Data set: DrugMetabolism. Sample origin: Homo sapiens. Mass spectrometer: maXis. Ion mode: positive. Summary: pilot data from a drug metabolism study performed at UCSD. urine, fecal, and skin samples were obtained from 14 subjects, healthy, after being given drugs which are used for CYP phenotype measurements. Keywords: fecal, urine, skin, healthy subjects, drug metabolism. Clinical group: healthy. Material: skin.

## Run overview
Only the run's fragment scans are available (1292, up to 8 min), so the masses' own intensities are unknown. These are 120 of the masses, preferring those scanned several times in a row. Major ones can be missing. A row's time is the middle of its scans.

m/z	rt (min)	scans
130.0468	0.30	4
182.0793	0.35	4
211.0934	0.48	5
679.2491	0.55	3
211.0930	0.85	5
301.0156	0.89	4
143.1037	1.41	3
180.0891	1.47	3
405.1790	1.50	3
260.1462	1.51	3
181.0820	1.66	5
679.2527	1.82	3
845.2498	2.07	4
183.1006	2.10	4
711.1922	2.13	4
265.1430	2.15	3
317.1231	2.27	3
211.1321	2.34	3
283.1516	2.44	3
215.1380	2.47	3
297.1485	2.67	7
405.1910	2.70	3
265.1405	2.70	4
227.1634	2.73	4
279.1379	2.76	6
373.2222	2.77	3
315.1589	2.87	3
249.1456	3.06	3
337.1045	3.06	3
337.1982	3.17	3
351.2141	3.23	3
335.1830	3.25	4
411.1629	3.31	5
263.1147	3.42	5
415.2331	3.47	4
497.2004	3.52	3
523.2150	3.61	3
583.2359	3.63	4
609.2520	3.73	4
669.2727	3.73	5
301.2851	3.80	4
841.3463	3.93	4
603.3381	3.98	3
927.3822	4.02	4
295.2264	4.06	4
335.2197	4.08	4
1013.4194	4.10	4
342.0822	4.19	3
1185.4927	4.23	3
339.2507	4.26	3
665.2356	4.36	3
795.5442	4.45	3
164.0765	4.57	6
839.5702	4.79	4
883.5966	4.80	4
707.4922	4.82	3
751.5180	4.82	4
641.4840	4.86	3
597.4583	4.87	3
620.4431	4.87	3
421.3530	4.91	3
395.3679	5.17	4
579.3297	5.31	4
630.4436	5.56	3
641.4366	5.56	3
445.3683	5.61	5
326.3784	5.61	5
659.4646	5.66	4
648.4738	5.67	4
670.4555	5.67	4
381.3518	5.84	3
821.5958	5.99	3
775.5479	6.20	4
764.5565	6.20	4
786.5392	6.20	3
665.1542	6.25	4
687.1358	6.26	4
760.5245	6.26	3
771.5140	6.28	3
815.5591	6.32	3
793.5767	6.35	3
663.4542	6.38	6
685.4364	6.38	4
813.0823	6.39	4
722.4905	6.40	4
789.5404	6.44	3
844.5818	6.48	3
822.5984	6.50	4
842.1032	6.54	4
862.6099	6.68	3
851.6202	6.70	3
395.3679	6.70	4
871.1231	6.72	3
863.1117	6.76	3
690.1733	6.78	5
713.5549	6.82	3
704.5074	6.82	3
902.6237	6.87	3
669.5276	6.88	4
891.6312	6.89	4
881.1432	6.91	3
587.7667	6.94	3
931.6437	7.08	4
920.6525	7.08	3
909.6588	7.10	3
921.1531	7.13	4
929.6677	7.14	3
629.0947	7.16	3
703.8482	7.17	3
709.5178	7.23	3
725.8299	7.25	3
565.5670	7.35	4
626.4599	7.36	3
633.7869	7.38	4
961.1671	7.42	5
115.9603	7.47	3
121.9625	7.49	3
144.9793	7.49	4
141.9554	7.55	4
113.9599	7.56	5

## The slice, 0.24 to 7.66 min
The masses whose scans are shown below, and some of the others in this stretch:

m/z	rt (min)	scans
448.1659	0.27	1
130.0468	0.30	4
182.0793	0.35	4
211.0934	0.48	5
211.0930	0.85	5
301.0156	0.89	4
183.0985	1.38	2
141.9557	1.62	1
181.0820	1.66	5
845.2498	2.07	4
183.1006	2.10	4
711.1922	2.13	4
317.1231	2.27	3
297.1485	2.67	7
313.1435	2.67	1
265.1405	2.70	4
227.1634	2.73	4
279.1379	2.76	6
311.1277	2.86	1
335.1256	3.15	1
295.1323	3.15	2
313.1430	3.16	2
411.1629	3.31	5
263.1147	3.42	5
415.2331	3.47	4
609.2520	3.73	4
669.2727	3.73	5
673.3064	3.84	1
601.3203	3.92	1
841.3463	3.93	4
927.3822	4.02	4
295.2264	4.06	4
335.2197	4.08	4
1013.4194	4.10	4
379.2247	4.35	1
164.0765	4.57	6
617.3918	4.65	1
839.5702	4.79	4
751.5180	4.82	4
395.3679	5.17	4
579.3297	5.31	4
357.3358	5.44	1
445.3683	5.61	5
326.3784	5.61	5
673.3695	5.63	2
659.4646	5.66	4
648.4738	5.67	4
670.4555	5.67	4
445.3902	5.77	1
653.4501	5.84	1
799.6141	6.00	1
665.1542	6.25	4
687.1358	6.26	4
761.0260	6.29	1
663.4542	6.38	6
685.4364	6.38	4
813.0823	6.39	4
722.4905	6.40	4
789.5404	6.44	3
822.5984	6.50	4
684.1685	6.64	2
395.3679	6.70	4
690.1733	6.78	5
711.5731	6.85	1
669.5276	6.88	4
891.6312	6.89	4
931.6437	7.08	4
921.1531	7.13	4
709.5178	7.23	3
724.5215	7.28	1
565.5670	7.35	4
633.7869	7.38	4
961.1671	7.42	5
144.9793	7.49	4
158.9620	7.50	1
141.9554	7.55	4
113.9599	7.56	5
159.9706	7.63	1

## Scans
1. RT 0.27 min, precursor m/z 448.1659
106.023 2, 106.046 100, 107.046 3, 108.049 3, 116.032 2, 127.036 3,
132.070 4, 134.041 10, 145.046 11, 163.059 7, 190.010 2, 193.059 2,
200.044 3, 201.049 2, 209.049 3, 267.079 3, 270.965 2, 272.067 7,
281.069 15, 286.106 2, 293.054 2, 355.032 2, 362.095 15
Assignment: Not annotated.

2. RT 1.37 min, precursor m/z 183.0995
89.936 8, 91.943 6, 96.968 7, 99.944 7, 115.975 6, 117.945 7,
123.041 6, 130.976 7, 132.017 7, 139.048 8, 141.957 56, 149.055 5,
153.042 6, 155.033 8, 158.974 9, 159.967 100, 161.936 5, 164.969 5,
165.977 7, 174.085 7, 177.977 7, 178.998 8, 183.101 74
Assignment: Reads as inorganic or metal-containing ion. This scan alone may not settle the call.

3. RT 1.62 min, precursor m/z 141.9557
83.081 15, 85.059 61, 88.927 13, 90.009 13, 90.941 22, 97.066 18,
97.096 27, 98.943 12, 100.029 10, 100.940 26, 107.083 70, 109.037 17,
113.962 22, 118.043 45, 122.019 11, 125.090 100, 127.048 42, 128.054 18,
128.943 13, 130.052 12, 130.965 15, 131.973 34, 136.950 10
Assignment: Precursor loses CO to 113.962.

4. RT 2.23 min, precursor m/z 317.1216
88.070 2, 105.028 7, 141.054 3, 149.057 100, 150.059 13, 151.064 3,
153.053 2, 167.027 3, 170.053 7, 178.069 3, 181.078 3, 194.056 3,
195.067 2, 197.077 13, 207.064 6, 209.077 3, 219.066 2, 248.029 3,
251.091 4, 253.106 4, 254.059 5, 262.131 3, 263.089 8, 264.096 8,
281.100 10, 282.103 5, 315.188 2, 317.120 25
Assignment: Composition C14H21O8+; not identified further. This scan alone may not settle the call. Much of the strong signal is not assigned to this ion.

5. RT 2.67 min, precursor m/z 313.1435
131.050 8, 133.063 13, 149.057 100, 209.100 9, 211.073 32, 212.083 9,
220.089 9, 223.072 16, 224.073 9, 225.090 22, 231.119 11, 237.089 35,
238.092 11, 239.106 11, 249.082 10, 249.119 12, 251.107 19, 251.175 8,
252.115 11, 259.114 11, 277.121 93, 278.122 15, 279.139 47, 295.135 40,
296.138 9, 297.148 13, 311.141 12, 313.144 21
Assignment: Composition C19H21O4+; not identified further.

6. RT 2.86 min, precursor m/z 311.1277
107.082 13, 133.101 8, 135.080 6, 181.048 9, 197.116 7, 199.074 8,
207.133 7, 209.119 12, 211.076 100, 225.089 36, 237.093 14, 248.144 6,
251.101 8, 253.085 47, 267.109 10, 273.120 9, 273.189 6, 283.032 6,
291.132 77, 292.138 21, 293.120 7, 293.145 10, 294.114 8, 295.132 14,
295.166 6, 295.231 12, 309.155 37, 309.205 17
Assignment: Tentative composition C19H19O4+.

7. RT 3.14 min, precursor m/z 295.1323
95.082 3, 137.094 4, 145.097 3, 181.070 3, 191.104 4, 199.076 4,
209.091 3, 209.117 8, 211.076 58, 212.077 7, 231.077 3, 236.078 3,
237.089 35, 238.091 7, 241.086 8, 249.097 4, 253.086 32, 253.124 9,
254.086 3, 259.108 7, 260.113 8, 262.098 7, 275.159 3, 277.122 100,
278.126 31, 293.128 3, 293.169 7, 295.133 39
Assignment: Ion C19H19O3+, likely [M+H]+ of C19H18O3; structure open.
Candidates for C19H18O3 [M+H]+, with the chance of each:
O=C1C=CCCc2ccc(O)c(c2)-c2cc(ccc2O)CC1: 0.07
O=C1C=CCCCc2ccc(O)c(c2)-c2cc(ccc2O)C1: 0.07
O=C1C=CCc2ccc(O)c(c2)-c2cc(ccc2O)CCC1: 0.04
not listed: 0.82
Fragment ions:
m/z 295.133 C19H19O3+ precursor
m/z 277.122 C19H17O2+
m/z 253.086 C16H13O3+
m/z 241.086 C15H13O3+
m/z 237.089 C16H13O2+
m/z 211.076 C14H11O2+
m/z 199.076 C13H11O2+

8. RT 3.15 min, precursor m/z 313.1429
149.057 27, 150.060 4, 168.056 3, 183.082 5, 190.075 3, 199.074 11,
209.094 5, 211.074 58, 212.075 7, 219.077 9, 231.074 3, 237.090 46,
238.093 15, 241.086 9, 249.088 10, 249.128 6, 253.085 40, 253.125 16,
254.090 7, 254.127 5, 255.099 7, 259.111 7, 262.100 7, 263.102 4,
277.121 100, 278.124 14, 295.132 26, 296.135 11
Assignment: Ion C19H21O4+, likely [M+H]+ of C19H20O4; structure open.
Candidates for C19H20O4 [M+H]+, with the chance of each:
O=C1CCc2ccc(O)c(c2)-c2cc(ccc2O)CCC(O)C1: 0.26
not listed: 0.74
Fragment ions:
m/z 295.132 C19H19O3+
m/z 277.121 C19H17O2+
m/z 259.111 C19H15O+
m/z 255.099 C16H15O3+
m/z 253.085 C16H13O3+
m/z 249.128 C18H17O+
m/z 249.088 C17H13O2+
m/z 241.086 C15H13O3+
m/z 237.090 C16H13O2+
m/z 219.077 C16H11O+
m/z 211.074 C14H11O2+
m/z 209.094 C15H13O+
m/z 199.074 C13H11O2+
m/z 149.057 C9H9O2+

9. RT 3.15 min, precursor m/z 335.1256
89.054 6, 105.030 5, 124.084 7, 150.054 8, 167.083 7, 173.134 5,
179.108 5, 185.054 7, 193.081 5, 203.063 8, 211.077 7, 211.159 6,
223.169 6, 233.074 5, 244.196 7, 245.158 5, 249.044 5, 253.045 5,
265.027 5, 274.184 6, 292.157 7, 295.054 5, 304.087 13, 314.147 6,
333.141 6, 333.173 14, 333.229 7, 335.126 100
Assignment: Comes out with scan 8, and together they fit one molecule, C19H20O4, as [M+H]+ there and [M+Na]+ here. The ion is then C19H20NaO4+.

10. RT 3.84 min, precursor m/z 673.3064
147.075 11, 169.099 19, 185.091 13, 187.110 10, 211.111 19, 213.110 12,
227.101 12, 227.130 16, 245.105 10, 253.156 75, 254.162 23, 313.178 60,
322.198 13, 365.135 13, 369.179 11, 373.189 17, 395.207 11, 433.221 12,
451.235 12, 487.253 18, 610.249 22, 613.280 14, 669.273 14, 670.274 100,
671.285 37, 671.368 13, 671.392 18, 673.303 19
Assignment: Tentative composition C32H49O15+. Another ion of the same compound would help confirm this.

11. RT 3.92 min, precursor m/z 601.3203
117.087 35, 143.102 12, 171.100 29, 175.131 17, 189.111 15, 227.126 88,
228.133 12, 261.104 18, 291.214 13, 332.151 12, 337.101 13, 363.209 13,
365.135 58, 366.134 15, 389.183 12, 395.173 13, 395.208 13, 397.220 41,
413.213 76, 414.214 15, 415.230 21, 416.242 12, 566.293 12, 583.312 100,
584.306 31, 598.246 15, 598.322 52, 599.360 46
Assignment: Precursor loses H2O to 583.312.

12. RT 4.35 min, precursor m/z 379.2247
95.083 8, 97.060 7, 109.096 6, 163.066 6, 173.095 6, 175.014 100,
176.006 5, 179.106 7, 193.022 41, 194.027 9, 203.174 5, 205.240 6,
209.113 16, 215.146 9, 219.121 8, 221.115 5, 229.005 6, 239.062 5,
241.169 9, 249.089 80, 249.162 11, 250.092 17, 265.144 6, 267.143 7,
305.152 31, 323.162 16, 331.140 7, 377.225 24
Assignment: Precursor loses C4H8 to 323.162. Tentative formulas, best first: C17H35N2O5S+, score 0.12.

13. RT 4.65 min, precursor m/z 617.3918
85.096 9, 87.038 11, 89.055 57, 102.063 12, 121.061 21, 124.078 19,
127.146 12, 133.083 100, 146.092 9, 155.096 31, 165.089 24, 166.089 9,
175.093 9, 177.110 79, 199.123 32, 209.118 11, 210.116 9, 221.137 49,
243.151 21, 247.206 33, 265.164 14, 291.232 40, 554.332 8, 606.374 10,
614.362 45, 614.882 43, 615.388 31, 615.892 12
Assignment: Unknown.

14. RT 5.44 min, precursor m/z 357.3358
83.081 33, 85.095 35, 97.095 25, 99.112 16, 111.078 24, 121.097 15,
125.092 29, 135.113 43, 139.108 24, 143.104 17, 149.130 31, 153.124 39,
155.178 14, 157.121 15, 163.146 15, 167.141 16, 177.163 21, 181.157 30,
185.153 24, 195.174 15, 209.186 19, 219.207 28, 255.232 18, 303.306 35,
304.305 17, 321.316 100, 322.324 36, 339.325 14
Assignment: Composition C22H45O3+; not identified further. Another ion of the same compound would help confirm this. Much of the strong signal is not assigned to this ion.

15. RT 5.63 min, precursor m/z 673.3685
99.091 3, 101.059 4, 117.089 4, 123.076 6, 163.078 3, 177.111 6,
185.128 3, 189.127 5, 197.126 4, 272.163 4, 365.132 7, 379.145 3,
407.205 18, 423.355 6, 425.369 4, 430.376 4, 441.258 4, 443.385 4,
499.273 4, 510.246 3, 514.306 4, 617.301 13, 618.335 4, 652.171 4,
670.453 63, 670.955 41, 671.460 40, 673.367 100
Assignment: Precursor loses C4H8 to 617.301. By mass alone: 99.091 C5H11N2+.

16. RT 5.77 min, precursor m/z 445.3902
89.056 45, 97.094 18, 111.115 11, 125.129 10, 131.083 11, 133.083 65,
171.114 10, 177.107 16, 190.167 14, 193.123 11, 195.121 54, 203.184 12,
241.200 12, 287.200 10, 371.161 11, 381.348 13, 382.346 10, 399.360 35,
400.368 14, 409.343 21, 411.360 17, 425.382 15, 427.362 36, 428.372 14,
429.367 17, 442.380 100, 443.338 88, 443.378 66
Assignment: Tentative composition C26H53O5+. This scan alone may not settle the call. Much of the strong signal is not assigned to this ion.

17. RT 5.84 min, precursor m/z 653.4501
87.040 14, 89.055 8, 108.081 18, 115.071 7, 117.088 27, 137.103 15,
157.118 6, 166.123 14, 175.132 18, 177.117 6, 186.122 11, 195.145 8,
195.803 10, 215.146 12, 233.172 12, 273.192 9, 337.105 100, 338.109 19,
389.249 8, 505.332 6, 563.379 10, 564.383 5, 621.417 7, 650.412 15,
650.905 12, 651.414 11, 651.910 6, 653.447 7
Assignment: By mass alone: 166.123 C10H16NO+, 108.081 C7H10N+.

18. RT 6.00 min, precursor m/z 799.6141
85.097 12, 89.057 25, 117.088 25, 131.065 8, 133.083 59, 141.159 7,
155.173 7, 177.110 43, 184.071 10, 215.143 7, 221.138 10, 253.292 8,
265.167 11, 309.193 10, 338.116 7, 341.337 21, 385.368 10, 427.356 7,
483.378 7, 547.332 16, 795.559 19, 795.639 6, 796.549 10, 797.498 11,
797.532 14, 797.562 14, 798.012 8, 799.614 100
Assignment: Tentative composition C42H87O13+. Another ion of the same compound would help confirm this.

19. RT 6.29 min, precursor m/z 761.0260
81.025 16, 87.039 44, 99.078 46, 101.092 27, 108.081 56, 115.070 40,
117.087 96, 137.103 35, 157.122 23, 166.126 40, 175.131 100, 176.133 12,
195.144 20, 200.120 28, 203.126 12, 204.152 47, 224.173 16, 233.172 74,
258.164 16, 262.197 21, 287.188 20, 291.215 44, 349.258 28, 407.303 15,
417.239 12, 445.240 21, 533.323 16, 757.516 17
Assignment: By mass alone: 108.081 C7H10N+.

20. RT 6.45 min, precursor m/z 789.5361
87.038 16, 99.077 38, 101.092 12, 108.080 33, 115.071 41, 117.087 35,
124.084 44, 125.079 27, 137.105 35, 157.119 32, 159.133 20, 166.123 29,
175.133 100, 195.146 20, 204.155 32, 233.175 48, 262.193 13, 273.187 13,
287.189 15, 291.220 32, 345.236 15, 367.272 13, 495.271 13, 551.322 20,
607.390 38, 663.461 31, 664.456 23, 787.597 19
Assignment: Tentative composition C46H78O8P+. Another ion of the same compound would help confirm this. Much of the strong signal is not assigned to this ion.

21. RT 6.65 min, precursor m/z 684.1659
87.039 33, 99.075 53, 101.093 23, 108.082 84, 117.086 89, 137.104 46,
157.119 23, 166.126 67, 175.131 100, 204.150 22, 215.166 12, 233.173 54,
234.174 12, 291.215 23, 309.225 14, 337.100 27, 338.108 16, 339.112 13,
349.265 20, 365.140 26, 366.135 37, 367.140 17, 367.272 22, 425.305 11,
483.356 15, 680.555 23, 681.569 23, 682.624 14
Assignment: By mass alone: 108.082 C7H10N+.

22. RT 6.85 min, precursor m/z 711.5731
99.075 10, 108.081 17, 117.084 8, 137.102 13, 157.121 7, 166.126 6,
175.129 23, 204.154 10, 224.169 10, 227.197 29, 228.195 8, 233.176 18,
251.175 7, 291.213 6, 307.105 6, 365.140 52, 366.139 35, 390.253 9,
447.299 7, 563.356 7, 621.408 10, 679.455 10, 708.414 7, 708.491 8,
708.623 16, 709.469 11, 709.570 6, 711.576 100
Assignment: Tentative composition C42H79O8+. Another ion of the same compound would help confirm this.

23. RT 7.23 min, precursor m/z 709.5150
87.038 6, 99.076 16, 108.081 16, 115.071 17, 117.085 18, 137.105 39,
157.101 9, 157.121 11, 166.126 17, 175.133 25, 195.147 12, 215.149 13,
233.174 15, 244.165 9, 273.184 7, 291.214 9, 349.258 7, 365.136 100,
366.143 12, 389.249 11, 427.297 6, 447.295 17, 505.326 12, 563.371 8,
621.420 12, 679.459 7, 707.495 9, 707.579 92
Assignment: By mass alone: 157.101 C12H13+, 108.081 C7H10N+.

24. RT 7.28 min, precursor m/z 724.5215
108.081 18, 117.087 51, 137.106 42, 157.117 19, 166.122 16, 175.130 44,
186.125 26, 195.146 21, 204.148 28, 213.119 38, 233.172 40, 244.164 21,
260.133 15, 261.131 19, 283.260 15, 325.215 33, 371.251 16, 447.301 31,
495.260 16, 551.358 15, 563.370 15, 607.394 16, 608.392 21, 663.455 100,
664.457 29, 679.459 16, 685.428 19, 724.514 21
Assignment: Precursor loses C2H7N to 679.459. By mass alone: 108.081 C7H10N+.

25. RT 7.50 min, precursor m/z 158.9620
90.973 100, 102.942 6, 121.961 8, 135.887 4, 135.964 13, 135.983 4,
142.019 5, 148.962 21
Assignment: Reads as salt cluster ion.

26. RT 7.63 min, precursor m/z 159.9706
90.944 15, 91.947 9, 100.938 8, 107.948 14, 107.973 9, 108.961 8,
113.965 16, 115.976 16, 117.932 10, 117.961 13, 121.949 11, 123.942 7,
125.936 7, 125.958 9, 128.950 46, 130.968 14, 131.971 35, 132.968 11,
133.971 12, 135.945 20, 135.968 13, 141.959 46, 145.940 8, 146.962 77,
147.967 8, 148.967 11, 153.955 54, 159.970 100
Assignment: Reads as inorganic or metal-containing ion. This scan alone may not settle the call.

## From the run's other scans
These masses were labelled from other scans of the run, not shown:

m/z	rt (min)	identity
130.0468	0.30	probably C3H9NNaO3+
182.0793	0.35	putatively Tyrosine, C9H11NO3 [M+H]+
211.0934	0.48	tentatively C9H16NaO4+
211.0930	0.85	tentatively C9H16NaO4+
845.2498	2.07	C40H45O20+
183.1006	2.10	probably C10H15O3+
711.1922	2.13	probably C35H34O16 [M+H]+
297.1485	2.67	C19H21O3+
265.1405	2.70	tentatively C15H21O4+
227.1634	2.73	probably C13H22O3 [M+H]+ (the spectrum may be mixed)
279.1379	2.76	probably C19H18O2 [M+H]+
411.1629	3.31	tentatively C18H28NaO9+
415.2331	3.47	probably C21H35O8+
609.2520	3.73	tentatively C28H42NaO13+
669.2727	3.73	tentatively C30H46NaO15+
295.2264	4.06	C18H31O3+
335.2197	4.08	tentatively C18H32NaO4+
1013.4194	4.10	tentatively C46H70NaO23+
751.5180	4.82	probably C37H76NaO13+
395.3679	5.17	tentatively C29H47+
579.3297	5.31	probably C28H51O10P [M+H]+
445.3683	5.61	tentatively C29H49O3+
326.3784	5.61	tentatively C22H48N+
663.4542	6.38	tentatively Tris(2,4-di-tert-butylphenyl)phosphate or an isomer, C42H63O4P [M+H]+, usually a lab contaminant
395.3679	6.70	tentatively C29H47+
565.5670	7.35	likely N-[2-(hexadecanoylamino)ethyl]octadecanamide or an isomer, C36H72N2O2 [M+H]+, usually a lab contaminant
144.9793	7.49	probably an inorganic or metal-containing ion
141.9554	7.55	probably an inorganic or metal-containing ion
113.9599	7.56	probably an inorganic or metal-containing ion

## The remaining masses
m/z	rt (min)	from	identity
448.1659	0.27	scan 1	no label
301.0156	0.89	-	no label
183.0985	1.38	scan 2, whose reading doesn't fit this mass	no label
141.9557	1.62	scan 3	no label
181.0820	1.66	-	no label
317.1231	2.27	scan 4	probably C14H21O8+ (the spectrum may be mixed)
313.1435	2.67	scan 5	probably C19H21O4+
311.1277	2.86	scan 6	tentatively C19H19O4+
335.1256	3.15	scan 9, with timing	probably [M+Na]+ of the molecule that gives 313.1430 (C19H20O4)
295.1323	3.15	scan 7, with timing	probably [M+H-H2O]+ of the molecule that gives 313.1430 (C19H20O4)
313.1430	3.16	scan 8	probably C19H20O4 [M+H]+
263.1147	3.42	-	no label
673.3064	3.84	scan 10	tentatively C32H49O15+
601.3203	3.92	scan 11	no label
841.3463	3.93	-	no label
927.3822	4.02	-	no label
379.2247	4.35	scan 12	no label
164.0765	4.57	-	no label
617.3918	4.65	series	likely a PEG-type polymer or detergent, in a series with steps of C2H4O
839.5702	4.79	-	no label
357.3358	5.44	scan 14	probably C22H45O3+ (the spectrum may be mixed)
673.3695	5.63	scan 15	no label
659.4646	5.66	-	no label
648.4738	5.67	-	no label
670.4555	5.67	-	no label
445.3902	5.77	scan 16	tentatively C26H53O5+ (the spectrum may be mixed)
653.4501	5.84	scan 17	no label
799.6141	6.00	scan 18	tentatively C42H87O13+
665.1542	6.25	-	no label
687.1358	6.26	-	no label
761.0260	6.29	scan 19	no label
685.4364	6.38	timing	probably [M+Na]+ of the molecule that gives 663.4542 (tentatively Tris(2,4-di-tert-butylphenyl)phosphate or an isomer), usually a lab contaminant
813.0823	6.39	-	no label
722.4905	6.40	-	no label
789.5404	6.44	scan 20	tentatively C46H78O8P+ (the spectrum may be mixed)
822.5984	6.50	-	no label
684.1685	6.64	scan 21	no label
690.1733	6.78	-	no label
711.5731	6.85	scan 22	tentatively C42H79O8+
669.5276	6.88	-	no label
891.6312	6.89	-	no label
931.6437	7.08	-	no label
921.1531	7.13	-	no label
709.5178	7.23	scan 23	no label
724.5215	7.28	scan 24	no label
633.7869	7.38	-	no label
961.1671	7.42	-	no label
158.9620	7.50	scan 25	probably a salt cluster ion
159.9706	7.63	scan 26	probably an inorganic or metal-containing ion

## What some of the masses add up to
- At 3.16 min, 3 masses probably come from one molecule, C19H20O4: 313.1430 [M+H]+, 335.1256 [M+Na]+ and 295.1323 [M+H-H2O]+.
- At 6.38 min, 2 masses probably come from one molecule, tentatively Tris(2,4-di-tert-butylphenyl)phosphate or an isomer (C42H63O4P), usually a lab contaminant: 663.4542 [M+H]+ and 685.4364 [M+Na]+.